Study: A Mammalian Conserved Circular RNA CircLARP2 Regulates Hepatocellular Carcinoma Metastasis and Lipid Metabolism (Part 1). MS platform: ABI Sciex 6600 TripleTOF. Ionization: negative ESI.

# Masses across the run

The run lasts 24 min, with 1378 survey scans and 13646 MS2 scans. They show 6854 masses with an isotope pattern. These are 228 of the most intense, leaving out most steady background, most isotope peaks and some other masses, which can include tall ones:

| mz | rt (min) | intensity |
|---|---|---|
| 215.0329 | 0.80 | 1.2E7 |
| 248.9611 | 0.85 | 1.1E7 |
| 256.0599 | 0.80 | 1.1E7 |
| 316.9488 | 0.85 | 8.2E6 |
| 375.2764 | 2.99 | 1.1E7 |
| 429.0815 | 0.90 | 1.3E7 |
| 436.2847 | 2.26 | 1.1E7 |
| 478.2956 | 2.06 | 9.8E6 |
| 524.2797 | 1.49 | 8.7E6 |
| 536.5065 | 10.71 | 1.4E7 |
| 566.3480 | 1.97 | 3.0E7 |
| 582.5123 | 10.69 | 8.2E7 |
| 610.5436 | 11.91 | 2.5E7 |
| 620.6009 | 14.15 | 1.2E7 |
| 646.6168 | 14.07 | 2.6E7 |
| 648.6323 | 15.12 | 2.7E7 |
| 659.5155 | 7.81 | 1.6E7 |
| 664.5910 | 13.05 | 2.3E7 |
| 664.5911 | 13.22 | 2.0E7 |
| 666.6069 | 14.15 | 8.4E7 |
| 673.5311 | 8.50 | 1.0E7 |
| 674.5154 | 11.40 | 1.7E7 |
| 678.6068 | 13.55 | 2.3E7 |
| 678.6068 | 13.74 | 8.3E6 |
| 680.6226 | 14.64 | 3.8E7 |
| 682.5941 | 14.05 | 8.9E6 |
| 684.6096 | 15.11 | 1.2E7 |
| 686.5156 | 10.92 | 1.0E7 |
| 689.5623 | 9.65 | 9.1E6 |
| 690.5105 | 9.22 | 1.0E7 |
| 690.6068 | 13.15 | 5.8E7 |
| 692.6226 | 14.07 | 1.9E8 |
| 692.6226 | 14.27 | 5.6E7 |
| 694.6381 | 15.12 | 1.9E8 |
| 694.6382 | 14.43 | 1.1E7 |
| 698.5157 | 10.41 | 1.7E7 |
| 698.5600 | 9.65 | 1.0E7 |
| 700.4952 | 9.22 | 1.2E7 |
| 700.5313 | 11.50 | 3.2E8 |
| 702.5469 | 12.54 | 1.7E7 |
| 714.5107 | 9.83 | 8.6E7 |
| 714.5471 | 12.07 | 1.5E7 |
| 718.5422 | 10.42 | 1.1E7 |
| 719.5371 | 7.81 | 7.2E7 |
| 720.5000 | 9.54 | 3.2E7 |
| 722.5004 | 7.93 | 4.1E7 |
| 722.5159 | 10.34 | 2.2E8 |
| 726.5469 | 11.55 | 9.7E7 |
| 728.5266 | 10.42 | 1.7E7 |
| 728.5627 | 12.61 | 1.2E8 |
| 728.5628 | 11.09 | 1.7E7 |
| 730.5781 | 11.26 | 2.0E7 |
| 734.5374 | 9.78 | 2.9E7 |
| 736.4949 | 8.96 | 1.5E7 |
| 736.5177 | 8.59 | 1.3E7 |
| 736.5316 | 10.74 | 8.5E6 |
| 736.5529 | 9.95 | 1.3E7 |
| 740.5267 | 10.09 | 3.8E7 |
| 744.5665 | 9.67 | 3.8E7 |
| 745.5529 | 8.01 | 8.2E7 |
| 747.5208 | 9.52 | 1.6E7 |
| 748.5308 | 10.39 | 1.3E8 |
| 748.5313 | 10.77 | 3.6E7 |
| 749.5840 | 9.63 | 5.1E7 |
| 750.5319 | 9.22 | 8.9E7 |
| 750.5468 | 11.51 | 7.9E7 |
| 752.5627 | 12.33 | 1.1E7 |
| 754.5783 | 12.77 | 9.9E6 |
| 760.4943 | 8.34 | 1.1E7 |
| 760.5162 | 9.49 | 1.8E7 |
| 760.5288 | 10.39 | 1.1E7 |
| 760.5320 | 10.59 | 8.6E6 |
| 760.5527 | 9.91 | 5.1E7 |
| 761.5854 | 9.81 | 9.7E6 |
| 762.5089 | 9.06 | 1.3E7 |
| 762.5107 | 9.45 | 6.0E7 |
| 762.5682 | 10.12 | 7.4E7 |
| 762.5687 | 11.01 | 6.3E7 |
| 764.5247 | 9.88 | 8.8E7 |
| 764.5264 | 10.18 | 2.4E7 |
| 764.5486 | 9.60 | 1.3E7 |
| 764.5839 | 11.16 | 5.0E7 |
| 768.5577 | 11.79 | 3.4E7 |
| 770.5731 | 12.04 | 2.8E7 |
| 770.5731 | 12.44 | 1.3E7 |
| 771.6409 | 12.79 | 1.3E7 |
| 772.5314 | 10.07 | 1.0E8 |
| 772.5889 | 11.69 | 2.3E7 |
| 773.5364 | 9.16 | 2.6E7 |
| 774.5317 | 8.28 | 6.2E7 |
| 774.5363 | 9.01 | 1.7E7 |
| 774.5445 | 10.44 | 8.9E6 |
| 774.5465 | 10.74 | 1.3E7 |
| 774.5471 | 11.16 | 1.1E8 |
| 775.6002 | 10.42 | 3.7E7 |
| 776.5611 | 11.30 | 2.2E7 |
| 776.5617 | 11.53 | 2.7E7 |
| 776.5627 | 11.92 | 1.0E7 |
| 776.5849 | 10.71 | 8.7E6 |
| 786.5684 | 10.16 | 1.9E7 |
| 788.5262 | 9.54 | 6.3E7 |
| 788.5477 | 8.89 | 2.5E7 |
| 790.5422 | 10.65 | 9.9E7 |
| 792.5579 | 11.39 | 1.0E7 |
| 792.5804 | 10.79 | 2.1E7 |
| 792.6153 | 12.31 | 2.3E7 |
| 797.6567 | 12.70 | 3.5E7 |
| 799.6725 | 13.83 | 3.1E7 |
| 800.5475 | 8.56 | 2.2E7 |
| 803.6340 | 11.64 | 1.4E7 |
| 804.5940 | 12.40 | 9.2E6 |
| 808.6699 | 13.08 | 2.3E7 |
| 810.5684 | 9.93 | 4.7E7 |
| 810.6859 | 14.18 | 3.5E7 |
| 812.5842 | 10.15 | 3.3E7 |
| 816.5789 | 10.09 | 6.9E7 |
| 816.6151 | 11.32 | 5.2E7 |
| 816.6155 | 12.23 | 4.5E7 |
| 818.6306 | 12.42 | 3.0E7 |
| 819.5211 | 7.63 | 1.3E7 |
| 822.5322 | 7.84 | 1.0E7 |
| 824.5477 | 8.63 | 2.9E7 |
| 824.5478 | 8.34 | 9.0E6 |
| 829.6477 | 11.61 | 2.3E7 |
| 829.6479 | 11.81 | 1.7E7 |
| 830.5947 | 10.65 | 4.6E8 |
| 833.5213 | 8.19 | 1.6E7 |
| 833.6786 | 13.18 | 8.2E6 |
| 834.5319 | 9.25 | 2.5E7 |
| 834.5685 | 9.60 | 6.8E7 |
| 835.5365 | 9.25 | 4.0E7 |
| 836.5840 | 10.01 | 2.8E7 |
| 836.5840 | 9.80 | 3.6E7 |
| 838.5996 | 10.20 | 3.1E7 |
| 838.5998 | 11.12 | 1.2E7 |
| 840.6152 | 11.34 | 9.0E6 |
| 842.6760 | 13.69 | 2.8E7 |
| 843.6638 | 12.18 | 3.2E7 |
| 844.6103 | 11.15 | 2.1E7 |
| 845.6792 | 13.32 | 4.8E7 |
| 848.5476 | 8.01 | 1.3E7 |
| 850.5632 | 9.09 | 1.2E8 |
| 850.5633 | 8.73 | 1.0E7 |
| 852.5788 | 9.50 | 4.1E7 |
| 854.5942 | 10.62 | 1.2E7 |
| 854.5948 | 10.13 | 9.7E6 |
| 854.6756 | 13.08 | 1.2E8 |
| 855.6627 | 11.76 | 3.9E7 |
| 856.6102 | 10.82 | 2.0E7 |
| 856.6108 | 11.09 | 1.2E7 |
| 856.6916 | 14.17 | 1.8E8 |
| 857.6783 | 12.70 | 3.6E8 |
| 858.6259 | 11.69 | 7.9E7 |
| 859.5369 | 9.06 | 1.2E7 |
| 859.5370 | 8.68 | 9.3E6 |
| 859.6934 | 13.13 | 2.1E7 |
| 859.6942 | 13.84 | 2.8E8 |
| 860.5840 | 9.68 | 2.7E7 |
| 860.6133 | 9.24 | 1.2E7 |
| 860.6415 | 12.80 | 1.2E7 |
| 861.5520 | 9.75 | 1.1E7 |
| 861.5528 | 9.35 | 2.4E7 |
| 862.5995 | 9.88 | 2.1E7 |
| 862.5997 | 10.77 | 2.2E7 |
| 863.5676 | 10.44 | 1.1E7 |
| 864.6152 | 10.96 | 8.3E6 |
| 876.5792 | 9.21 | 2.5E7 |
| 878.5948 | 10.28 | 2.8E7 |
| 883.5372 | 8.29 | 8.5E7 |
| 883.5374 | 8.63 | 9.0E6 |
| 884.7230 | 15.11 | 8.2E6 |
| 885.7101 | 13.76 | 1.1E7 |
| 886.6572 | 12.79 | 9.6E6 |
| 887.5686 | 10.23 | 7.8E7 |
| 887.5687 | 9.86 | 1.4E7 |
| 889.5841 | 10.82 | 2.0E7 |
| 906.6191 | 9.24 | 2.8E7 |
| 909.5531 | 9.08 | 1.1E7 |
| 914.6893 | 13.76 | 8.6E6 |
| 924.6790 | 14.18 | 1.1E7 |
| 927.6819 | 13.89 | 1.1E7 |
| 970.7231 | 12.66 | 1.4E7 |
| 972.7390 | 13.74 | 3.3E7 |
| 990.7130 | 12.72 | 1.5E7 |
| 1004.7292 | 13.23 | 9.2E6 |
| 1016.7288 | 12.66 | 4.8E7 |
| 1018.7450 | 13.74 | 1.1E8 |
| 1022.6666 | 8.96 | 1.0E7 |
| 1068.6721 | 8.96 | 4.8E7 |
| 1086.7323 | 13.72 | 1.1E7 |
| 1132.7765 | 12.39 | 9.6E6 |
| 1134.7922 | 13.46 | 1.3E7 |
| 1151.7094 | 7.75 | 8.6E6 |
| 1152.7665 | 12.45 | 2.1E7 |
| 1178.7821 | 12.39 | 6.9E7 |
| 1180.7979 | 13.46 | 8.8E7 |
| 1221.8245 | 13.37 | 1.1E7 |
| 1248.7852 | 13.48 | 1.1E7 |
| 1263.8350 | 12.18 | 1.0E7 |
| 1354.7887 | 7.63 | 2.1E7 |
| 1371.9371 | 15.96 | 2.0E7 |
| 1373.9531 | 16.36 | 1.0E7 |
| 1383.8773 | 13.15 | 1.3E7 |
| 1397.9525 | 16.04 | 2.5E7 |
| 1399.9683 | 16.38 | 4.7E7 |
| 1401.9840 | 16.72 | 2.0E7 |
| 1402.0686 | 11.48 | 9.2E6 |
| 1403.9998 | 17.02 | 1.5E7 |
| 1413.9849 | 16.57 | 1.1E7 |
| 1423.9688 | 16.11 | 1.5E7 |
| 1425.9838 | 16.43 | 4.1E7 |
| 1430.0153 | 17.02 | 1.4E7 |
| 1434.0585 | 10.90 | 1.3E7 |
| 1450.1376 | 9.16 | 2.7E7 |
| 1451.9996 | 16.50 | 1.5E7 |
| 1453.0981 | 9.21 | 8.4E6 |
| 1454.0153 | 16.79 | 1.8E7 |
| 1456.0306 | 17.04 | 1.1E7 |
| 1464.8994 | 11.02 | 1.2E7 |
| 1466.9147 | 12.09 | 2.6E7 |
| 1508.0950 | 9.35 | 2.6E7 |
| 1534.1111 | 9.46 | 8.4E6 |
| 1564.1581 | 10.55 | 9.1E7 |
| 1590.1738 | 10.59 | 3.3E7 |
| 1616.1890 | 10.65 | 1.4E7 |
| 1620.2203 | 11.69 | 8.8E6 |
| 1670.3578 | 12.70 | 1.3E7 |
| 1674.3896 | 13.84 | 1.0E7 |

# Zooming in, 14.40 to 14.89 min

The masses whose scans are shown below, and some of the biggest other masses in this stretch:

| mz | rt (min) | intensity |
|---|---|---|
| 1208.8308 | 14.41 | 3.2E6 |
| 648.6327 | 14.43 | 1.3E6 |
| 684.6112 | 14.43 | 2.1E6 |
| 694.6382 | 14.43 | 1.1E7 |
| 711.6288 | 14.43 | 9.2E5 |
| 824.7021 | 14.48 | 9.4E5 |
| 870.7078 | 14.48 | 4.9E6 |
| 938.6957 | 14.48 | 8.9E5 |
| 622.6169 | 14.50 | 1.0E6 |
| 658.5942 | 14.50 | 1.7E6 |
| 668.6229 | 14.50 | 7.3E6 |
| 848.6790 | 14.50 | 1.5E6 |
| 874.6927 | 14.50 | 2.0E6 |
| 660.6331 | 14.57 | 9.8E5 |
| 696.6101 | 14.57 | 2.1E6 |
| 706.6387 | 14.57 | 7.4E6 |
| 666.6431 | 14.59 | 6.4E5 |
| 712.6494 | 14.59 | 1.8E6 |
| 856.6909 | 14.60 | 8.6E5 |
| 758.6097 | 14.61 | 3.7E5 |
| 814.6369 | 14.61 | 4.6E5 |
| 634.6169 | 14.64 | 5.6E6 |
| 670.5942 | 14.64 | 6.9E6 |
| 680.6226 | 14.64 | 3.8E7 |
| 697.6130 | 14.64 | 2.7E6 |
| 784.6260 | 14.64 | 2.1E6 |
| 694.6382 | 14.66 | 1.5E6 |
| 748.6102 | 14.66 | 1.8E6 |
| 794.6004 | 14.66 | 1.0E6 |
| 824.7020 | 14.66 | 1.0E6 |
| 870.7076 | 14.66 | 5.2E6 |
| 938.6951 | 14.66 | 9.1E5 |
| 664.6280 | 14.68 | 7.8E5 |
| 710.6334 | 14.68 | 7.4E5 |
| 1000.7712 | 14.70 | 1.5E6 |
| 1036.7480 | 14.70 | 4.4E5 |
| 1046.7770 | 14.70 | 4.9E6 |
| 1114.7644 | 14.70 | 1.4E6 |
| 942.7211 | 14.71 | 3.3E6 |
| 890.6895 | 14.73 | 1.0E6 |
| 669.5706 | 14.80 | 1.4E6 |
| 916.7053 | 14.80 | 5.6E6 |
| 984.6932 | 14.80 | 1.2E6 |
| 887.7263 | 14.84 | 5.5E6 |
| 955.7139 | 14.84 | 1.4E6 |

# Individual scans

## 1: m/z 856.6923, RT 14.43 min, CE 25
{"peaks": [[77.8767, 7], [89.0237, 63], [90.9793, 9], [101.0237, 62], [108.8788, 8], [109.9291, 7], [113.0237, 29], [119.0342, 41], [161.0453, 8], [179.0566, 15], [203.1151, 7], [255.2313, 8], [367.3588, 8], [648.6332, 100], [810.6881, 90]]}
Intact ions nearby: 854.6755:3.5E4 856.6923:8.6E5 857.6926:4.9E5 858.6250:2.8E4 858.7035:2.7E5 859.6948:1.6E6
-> The ion is C49H94NO10-.

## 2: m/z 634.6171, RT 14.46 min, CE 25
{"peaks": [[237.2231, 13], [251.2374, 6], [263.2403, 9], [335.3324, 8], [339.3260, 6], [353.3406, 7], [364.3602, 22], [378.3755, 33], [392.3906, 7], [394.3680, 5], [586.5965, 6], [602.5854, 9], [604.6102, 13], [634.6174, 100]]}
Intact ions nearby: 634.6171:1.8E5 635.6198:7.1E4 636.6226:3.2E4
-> Likely formula C41H81NO3 ([M-H]-, ion C41H80NO3-). (p = 0.95).
Peak assignments:
- 237.2231 C16H29O-
- 335.3324 C23H43O-
- 364.3602 C24H46NO-
- 378.3755 C25H48NO-
- 392.3906 C26H50NO-
- 586.5965 C40H76NO- loss of CH4O2
- 634.6174 C41H80NO3- (precursor)

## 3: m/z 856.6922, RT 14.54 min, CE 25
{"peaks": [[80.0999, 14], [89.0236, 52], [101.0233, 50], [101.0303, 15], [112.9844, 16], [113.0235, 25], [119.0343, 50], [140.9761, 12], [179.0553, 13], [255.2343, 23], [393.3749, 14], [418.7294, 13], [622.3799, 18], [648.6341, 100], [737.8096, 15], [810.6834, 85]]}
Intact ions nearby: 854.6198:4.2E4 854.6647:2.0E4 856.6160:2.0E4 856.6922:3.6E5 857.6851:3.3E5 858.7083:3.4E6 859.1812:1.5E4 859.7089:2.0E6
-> The ion is C49H94NO10-.

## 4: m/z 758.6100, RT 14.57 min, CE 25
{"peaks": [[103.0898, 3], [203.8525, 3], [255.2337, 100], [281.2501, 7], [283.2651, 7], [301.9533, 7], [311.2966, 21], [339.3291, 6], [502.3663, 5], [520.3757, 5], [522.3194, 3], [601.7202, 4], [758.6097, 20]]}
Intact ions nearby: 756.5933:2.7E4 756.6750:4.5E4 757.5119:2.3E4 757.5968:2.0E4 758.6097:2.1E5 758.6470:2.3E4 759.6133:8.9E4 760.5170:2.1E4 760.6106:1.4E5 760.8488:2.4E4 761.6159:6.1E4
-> Likely formula C43H86NO7P ([M-H]-, ion C43H85NO7P-). (p = 0.91). Class: Glycerophospholipids.
Peak assignments:
- 255.2337 C16H31O2-
- 281.2501 C18H33O2-
- 283.2651 C18H35O2-
- 311.2966 C20H39O2-
- 758.6097 C43H85NO7P- (precursor)

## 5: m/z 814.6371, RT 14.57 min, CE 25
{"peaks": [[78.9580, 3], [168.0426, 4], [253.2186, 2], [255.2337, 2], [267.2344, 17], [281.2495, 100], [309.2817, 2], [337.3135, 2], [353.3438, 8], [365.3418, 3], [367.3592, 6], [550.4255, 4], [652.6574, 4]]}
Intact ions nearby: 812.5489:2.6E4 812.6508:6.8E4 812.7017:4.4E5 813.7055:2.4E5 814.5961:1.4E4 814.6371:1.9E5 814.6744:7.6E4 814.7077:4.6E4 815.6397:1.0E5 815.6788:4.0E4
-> Lipid: PE 41:1 (C46H90NO8P, [M-H]-). Only the total of carbons and double bonds is known.
Peak assignments:
- 267.2344 C17H31O2-
- 281.2495 C18H33O2-
- 353.3438 C23H45O2-
- 367.3592 C24H47O2-

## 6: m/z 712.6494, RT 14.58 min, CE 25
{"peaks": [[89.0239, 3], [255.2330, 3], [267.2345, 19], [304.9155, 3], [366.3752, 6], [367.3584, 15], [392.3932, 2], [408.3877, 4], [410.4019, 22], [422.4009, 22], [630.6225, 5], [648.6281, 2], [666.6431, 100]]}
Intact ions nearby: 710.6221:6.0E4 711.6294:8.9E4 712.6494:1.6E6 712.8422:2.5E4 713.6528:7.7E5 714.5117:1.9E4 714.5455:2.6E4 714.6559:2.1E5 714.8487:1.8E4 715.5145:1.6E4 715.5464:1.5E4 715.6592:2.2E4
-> The ion is C43H86NO6-. (p = 1.00). Class: Sphingolipids.
Peak assignments:
- 267.2345 C17H31O2-
- 366.3752 C24H48NO-
- 367.3584 C24H47O2-
- 410.4019 C26H52NO2-
- 422.4009 C27H52NO2-
- 630.6225 C42H80NO2-
- 666.6431 C42H84NO4- loss of CH2O2

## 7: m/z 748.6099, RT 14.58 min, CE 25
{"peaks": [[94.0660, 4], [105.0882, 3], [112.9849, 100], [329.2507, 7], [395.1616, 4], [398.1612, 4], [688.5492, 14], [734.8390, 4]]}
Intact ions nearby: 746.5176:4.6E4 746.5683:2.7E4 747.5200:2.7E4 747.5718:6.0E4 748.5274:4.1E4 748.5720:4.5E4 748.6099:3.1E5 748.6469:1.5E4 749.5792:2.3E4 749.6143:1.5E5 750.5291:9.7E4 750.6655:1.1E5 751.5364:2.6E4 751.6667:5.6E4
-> Comes out with scan 2, and together they fit one molecule, C41H81NO3, as [M-H]- there and [M+CF3COO]- here. So this ion is probably C43H81F3NO5-.

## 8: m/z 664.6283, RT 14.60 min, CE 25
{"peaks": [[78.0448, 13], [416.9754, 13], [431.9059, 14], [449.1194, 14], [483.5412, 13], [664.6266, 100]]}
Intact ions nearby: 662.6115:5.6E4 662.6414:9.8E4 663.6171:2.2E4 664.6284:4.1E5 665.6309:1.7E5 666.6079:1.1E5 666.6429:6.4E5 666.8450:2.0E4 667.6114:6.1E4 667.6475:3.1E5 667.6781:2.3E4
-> Reads as inorganic or metal-containing ion. (p = 0.65)

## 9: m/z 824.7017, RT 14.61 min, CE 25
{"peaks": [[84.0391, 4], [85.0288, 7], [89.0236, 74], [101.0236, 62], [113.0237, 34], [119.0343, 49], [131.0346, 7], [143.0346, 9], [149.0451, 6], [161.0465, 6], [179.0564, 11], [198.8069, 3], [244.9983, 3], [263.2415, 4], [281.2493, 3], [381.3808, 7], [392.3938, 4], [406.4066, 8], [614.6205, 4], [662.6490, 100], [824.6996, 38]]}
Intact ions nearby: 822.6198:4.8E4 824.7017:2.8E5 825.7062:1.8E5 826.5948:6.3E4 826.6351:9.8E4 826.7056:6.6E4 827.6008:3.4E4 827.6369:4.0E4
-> Likely formula C49H95NO8 ([M-H]-, ion C49H94NO8-).

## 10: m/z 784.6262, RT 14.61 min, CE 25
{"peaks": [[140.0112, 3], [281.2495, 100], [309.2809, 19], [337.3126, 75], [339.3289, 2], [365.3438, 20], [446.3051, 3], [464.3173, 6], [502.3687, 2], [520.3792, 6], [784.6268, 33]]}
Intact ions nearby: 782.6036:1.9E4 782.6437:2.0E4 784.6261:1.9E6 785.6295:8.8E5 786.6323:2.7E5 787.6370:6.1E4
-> The ion is C45H87NO7P-. (p = 1.00). Class: Glycerophospholipids.
Peak assignments:
- 281.2495 C18H33O2-
- 309.2809 C20H37O2-
- 337.3126 C22H41O2-
- 365.3438 C24H45O2-
- 464.3173 C23H47NO6P-
- 520.3792 C27H55NO6P-
- 784.6268 C45H87NO7P- (precursor)

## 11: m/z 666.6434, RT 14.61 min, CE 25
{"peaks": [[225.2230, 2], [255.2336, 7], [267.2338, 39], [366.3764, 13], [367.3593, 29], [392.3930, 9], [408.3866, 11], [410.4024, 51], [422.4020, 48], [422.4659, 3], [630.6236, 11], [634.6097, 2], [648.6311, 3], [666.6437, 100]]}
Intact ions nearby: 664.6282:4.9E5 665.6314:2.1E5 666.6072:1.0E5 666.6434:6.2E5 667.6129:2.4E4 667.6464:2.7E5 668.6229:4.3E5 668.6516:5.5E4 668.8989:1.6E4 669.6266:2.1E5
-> Elutes with scan 6, which has this ion among its fragments, so it may be a piece broken off in the ion source. Going by this scan only: The ion is C42H84NO4-. (p = 0.99).
Peak assignments:
- 225.2230 C15H29O-
- 255.2336 C16H31O2-
- 267.2338 C17H31O2-
- 367.3593 C24H47O2-
- 408.3866 C26H50NO2-
- 410.4024 C26H52NO2-
- 422.4020 C27H52NO2-
- 648.6311 C42H82NO3- loss of H2O
- 666.6437 C42H84NO4- (precursor)

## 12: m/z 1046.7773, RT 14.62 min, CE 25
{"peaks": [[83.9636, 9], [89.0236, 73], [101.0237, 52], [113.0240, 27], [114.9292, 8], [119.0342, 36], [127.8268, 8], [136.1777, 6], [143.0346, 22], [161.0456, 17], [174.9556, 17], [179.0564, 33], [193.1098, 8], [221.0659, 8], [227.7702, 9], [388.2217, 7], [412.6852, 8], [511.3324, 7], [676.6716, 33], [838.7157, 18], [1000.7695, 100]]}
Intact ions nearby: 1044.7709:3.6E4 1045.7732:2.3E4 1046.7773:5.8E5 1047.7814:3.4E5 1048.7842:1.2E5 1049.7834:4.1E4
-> Ion formula probably C57H108NO15-. This ion alone may not settle the call. (p = 0.89).
Peak assignments:
- 113.0240 C5H5O3-
- 143.0346 C6H7O4-
- 161.0456 C6H9O5-
- 179.0564 C6H11O6-
- 838.7157 C50H96NO8-
- 1000.7695 C56H106NO13- loss of CH2O2

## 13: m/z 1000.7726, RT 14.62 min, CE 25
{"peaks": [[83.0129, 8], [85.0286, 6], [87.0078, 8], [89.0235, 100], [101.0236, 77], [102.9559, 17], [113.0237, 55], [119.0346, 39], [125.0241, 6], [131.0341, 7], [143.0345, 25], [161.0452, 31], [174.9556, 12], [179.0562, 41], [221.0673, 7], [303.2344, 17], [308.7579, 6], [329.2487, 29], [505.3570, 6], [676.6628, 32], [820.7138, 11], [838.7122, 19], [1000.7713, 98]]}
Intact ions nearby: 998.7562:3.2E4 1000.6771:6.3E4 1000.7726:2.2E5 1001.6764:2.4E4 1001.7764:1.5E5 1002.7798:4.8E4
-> Appears at about the same time as scan 12, and the two masses fit one molecule, C56H107NO13, as [M+HCOO]- there and [M-H]- here. So this ion is probably C56H106NO13-.

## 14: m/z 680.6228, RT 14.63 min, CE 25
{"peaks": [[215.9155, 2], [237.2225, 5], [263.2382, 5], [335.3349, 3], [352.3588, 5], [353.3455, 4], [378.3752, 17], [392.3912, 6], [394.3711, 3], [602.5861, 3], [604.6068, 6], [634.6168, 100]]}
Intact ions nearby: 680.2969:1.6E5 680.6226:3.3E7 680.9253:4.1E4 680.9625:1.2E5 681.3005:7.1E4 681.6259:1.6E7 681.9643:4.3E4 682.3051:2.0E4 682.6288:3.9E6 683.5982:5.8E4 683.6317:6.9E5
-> Comes out with scan 2, and the two masses fit one molecule, C41H81NO3, as [M-H]- there and [M+HCOO]- here. So this ion is probably C42H82NO5-.
Peak assignments:
- 237.2225 C16H29O-
- 263.2382 C18H31O-
- 352.3588 C23H46NO-
- 378.3752 C25H48NO-
- 392.3912 C26H50NO-
- 604.6068 C40H78NO2- loss of C2H4O3
- 634.6168 C41H80NO3- loss of CH2O2

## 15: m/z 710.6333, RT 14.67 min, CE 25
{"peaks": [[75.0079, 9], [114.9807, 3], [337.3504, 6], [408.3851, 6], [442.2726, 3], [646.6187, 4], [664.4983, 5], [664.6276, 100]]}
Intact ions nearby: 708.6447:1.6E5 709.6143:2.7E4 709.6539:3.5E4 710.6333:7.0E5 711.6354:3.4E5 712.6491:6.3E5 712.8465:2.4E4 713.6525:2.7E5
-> The ion is C43H84NO6-. (p = 0.99).
Peak assignments:
- 408.3851 C26H50NO2-
- 664.6276 C42H82NO4- loss of CH2O2

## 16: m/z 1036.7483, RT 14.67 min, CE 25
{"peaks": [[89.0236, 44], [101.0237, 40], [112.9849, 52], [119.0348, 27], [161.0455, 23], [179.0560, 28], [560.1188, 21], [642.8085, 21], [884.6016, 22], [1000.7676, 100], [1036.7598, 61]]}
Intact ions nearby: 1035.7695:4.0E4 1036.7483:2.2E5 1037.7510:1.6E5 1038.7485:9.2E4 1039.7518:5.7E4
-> Comes out with scan 12, and the two masses fit one molecule, C56H107NO13, as [M+HCOO]- there and [M+Cl]- here. [M+Cl]- of Hex2Cer 44:1;O2, C56H107NO13. (p = 0.90).
Peak assignments:
- 119.0348 C4H7O4-
- 161.0455 C6H9O5-
- 179.0560 C6H11O6-
- 1000.7676 C56H106NO13- loss of HCl

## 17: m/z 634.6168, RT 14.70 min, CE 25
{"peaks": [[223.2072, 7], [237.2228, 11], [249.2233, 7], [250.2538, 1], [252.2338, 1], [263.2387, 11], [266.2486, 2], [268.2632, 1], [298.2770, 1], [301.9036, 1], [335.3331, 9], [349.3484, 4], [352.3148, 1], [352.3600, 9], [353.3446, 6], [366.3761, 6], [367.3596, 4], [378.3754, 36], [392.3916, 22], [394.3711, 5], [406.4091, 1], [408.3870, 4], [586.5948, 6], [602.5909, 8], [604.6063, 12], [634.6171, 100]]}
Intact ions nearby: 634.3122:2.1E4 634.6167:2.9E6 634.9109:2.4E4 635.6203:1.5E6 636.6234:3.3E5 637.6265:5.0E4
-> The ion is C41H80NO3-. (p = 1.00). Class: Sphingolipids.
Peak assignments:
- 223.2072 C15H27O-
- 237.2228 C16H29O-
- 249.2233 C17H29O-
- 263.2387 C18H31O-
- 335.3331 C23H43O-
- 349.3484 C24H45O-
- 352.3600 C23H46NO-
- 353.3446 C23H45O2-
- 366.3761 C24H48NO-
- 367.3596 C24H47O2-
- 378.3754 C25H48NO-
- 392.3916 C26H50NO-
- 394.3711 C25H48NO2-
- 408.3870 C26H50NO2-
- 586.5948 C40H76NO- loss of CH4O2
- 602.5909 C40H76NO2- loss of CH4O
- 604.6063 C40H78NO2- loss of CH2O
- 634.6171 C41H80NO3- (precursor)

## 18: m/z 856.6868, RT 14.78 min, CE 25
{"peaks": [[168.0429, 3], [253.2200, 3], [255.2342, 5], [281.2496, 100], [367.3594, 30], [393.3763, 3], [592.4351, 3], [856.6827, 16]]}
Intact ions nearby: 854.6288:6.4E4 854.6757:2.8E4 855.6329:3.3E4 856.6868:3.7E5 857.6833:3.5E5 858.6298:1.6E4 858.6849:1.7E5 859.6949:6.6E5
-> The ion is C49H95NO8P-. (p = 0.93). Class: Glycerophospholipids.
Peak assignments:
- 255.2342 C16H31O2-
- 281.2496 C18H33O2-
- 367.3594 C24H47O2-
- 856.6827 C49H95NO8P- (precursor)

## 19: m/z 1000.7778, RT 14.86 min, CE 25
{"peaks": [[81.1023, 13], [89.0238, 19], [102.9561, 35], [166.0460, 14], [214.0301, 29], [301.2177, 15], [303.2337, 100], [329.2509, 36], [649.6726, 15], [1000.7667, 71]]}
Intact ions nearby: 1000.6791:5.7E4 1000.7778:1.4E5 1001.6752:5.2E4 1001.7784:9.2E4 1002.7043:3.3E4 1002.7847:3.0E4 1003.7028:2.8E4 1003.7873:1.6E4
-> Elutes with scan 16, and together they fit one molecule, C56H107NO13, as [M+Cl]- there and [M-H]- here. From this scan alone: Likely formula C60H108NO8P ([M-H]-, ion C60H107NO8P-). (p = 0.74).
Peak assignments:
- 89.0238 C3H5O3-
- 301.2177 C20H29O2-
- 303.2337 C20H31O2-
- 1000.7667 C60H107NO8P- (precursor)

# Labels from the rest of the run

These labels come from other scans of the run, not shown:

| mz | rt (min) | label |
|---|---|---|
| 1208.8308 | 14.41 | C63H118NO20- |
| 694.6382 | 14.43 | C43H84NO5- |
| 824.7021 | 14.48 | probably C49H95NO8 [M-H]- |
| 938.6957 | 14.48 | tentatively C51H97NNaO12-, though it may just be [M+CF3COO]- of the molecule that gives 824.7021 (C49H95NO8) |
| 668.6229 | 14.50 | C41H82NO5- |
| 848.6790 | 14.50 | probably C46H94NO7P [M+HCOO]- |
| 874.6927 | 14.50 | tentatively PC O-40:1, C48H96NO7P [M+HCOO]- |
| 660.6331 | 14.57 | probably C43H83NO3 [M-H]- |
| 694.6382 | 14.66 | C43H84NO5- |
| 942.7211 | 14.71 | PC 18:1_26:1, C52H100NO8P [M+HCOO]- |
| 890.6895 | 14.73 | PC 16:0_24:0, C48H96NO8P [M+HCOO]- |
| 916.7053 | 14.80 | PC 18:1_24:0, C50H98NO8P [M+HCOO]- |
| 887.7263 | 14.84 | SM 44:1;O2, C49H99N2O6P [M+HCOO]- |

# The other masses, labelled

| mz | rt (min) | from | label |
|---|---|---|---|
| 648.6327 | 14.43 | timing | probably [M-H]- of the molecule that gives 694.6382 (C42H83NO3) |
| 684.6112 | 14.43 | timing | probably [M+Cl]- of the molecule that gives 694.6382 (C42H83NO3) |
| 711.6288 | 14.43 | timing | probably [M+NO3]- of the molecule that gives 694.6382 (C42H83NO3) |
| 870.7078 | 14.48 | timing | probably [M+HCOO]- of the molecule that gives 824.7021 (C49H95NO8) |
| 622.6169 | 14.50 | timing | probably [M-H]- of the molecule that gives 668.6229 (C40H81NO3) |
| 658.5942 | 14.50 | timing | probably [M+Cl]- of the molecule that gives 668.6229 (C40H81NO3) |
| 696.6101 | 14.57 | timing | probably [M+Cl]- of the molecule that gives 660.6331 (C43H83NO3) |
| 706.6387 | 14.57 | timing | probably [M+HCOO]- of the molecule that gives 660.6331 (C43H83NO3) |
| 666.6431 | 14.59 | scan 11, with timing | C42H84NO4-, probably an in-source fragment of the molecule that gives 712.6494 (C43H86NO6-) |
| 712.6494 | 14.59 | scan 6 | C43H86NO6- |
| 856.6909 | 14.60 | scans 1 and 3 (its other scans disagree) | probably C49H94NO10- |
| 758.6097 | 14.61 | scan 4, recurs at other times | probably C43H86NO7P [M-H]- (perhaps background, or a peak's tail) |
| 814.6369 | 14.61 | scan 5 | PE 41:1, C46H90NO8P [M-H]- |
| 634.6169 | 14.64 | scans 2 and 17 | probably C41H81NO3 [M-H]- |
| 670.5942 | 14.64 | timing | probably [M+Cl]- of the molecule that gives 634.6169 (C41H81NO3) |
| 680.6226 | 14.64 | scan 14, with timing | probably [M+HCOO]- of the molecule that gives 634.6169 (C41H81NO3) |
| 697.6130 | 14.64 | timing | probably [M+NO3]- of the molecule that gives 634.6169 (C41H81NO3) |
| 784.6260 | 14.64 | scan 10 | C45H87NO7P- |
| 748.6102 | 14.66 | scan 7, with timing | probably [M+CF3COO]- of the molecule that gives 634.6169 (C41H81NO3) |
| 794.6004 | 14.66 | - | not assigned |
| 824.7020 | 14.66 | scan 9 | probably C49H95NO8 [M-H]- |
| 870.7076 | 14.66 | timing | probably [M+HCOO]- of the molecule that gives 824.7020 (C49H95NO8) |
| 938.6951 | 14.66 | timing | probably [M+CF3COO]- of the molecule that gives 824.7020 (C49H95NO8) |
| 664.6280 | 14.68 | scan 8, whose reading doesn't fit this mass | not assigned |
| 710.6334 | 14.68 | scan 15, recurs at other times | C43H84NO6- (perhaps background, or a peak's tail) |
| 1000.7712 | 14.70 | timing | probably [M-H]- of the molecule that gives 1036.7480 (Hex2Cer 44:1;O2) |
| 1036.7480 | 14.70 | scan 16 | Hex2Cer 44:1;O2, C56H107NO13 [M+Cl]- |
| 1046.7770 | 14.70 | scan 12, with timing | probably [M+HCOO]- of the molecule that gives 1036.7480 (Hex2Cer 44:1;O2) |
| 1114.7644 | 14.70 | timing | probably [M+CF3COO]- of the molecule that gives 1036.7480 (Hex2Cer 44:1;O2) |
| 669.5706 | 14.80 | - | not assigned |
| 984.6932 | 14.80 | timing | probably [M+HCOO+HCOONa]- of the molecule that gives 916.7053 (PC 18:1_24:0) |
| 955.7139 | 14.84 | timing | probably [M+HCOO+HCOONa]- of the molecule that gives 887.7263 (SM 44:1;O2) |

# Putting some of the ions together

- At 14.43 min, 4 masses probably come from one molecule, C42H83NO3: 694.6382 [M+HCOO]-, 648.6327 [M-H]-, 684.6112 [M+Cl]- and 711.6288 [M+NO3]-.
- At 14.48 min, 2 masses probably come from one molecule, C49H95NO8: 824.7021 [M-H]- and 870.7078 [M+HCOO]-.
- At 14.50 min, 3 masses probably come from one molecule, C40H81NO3: 668.6229 [M+HCOO]-, 622.6169 [M-H]- and 658.5942 [M+Cl]-.
- At 14.57 min, 3 masses probably come from one molecule, C43H83NO3: 660.6331 [M-H]-, 706.6387 [M+HCOO]- and 696.6101 [M+Cl]-.
- At 14.64 min, 5 masses probably come from one molecule, C41H81NO3: 634.6169 [M-H]-, 680.6226 [M+HCOO]-, 670.5942 [M+Cl]-, 697.6130 [M+NO3]- and 748.6102 [M+CF3COO]-.
- At 14.66 min, 3 masses probably come from one molecule, C49H95NO8: 824.7020 [M-H]-, 870.7076 [M+HCOO]- and 938.6951 [M+CF3COO]-.
- At 14.70 min, 4 masses probably come from one molecule, Hex2Cer 44:1;O2 (C56H107NO13): 1036.7480 [M+Cl]-, 1000.7712 [M-H]-, 1046.7770 [M+HCOO]- and 1114.7644 [M+CF3COO]-.
- At 14.80 min, 2 masses probably come from one molecule, PC 18:1_24:0 (C50H98NO8P): 916.7053 [M+HCOO]- and 984.6932 [M+HCOO+HCOONa]-.
- At 14.84 min, 2 masses probably come from one molecule, SM 44:1;O2 (C49H99N2O6P): 887.7263 [M+HCOO]- and 955.7139 [M+HCOO+HCOONa]-.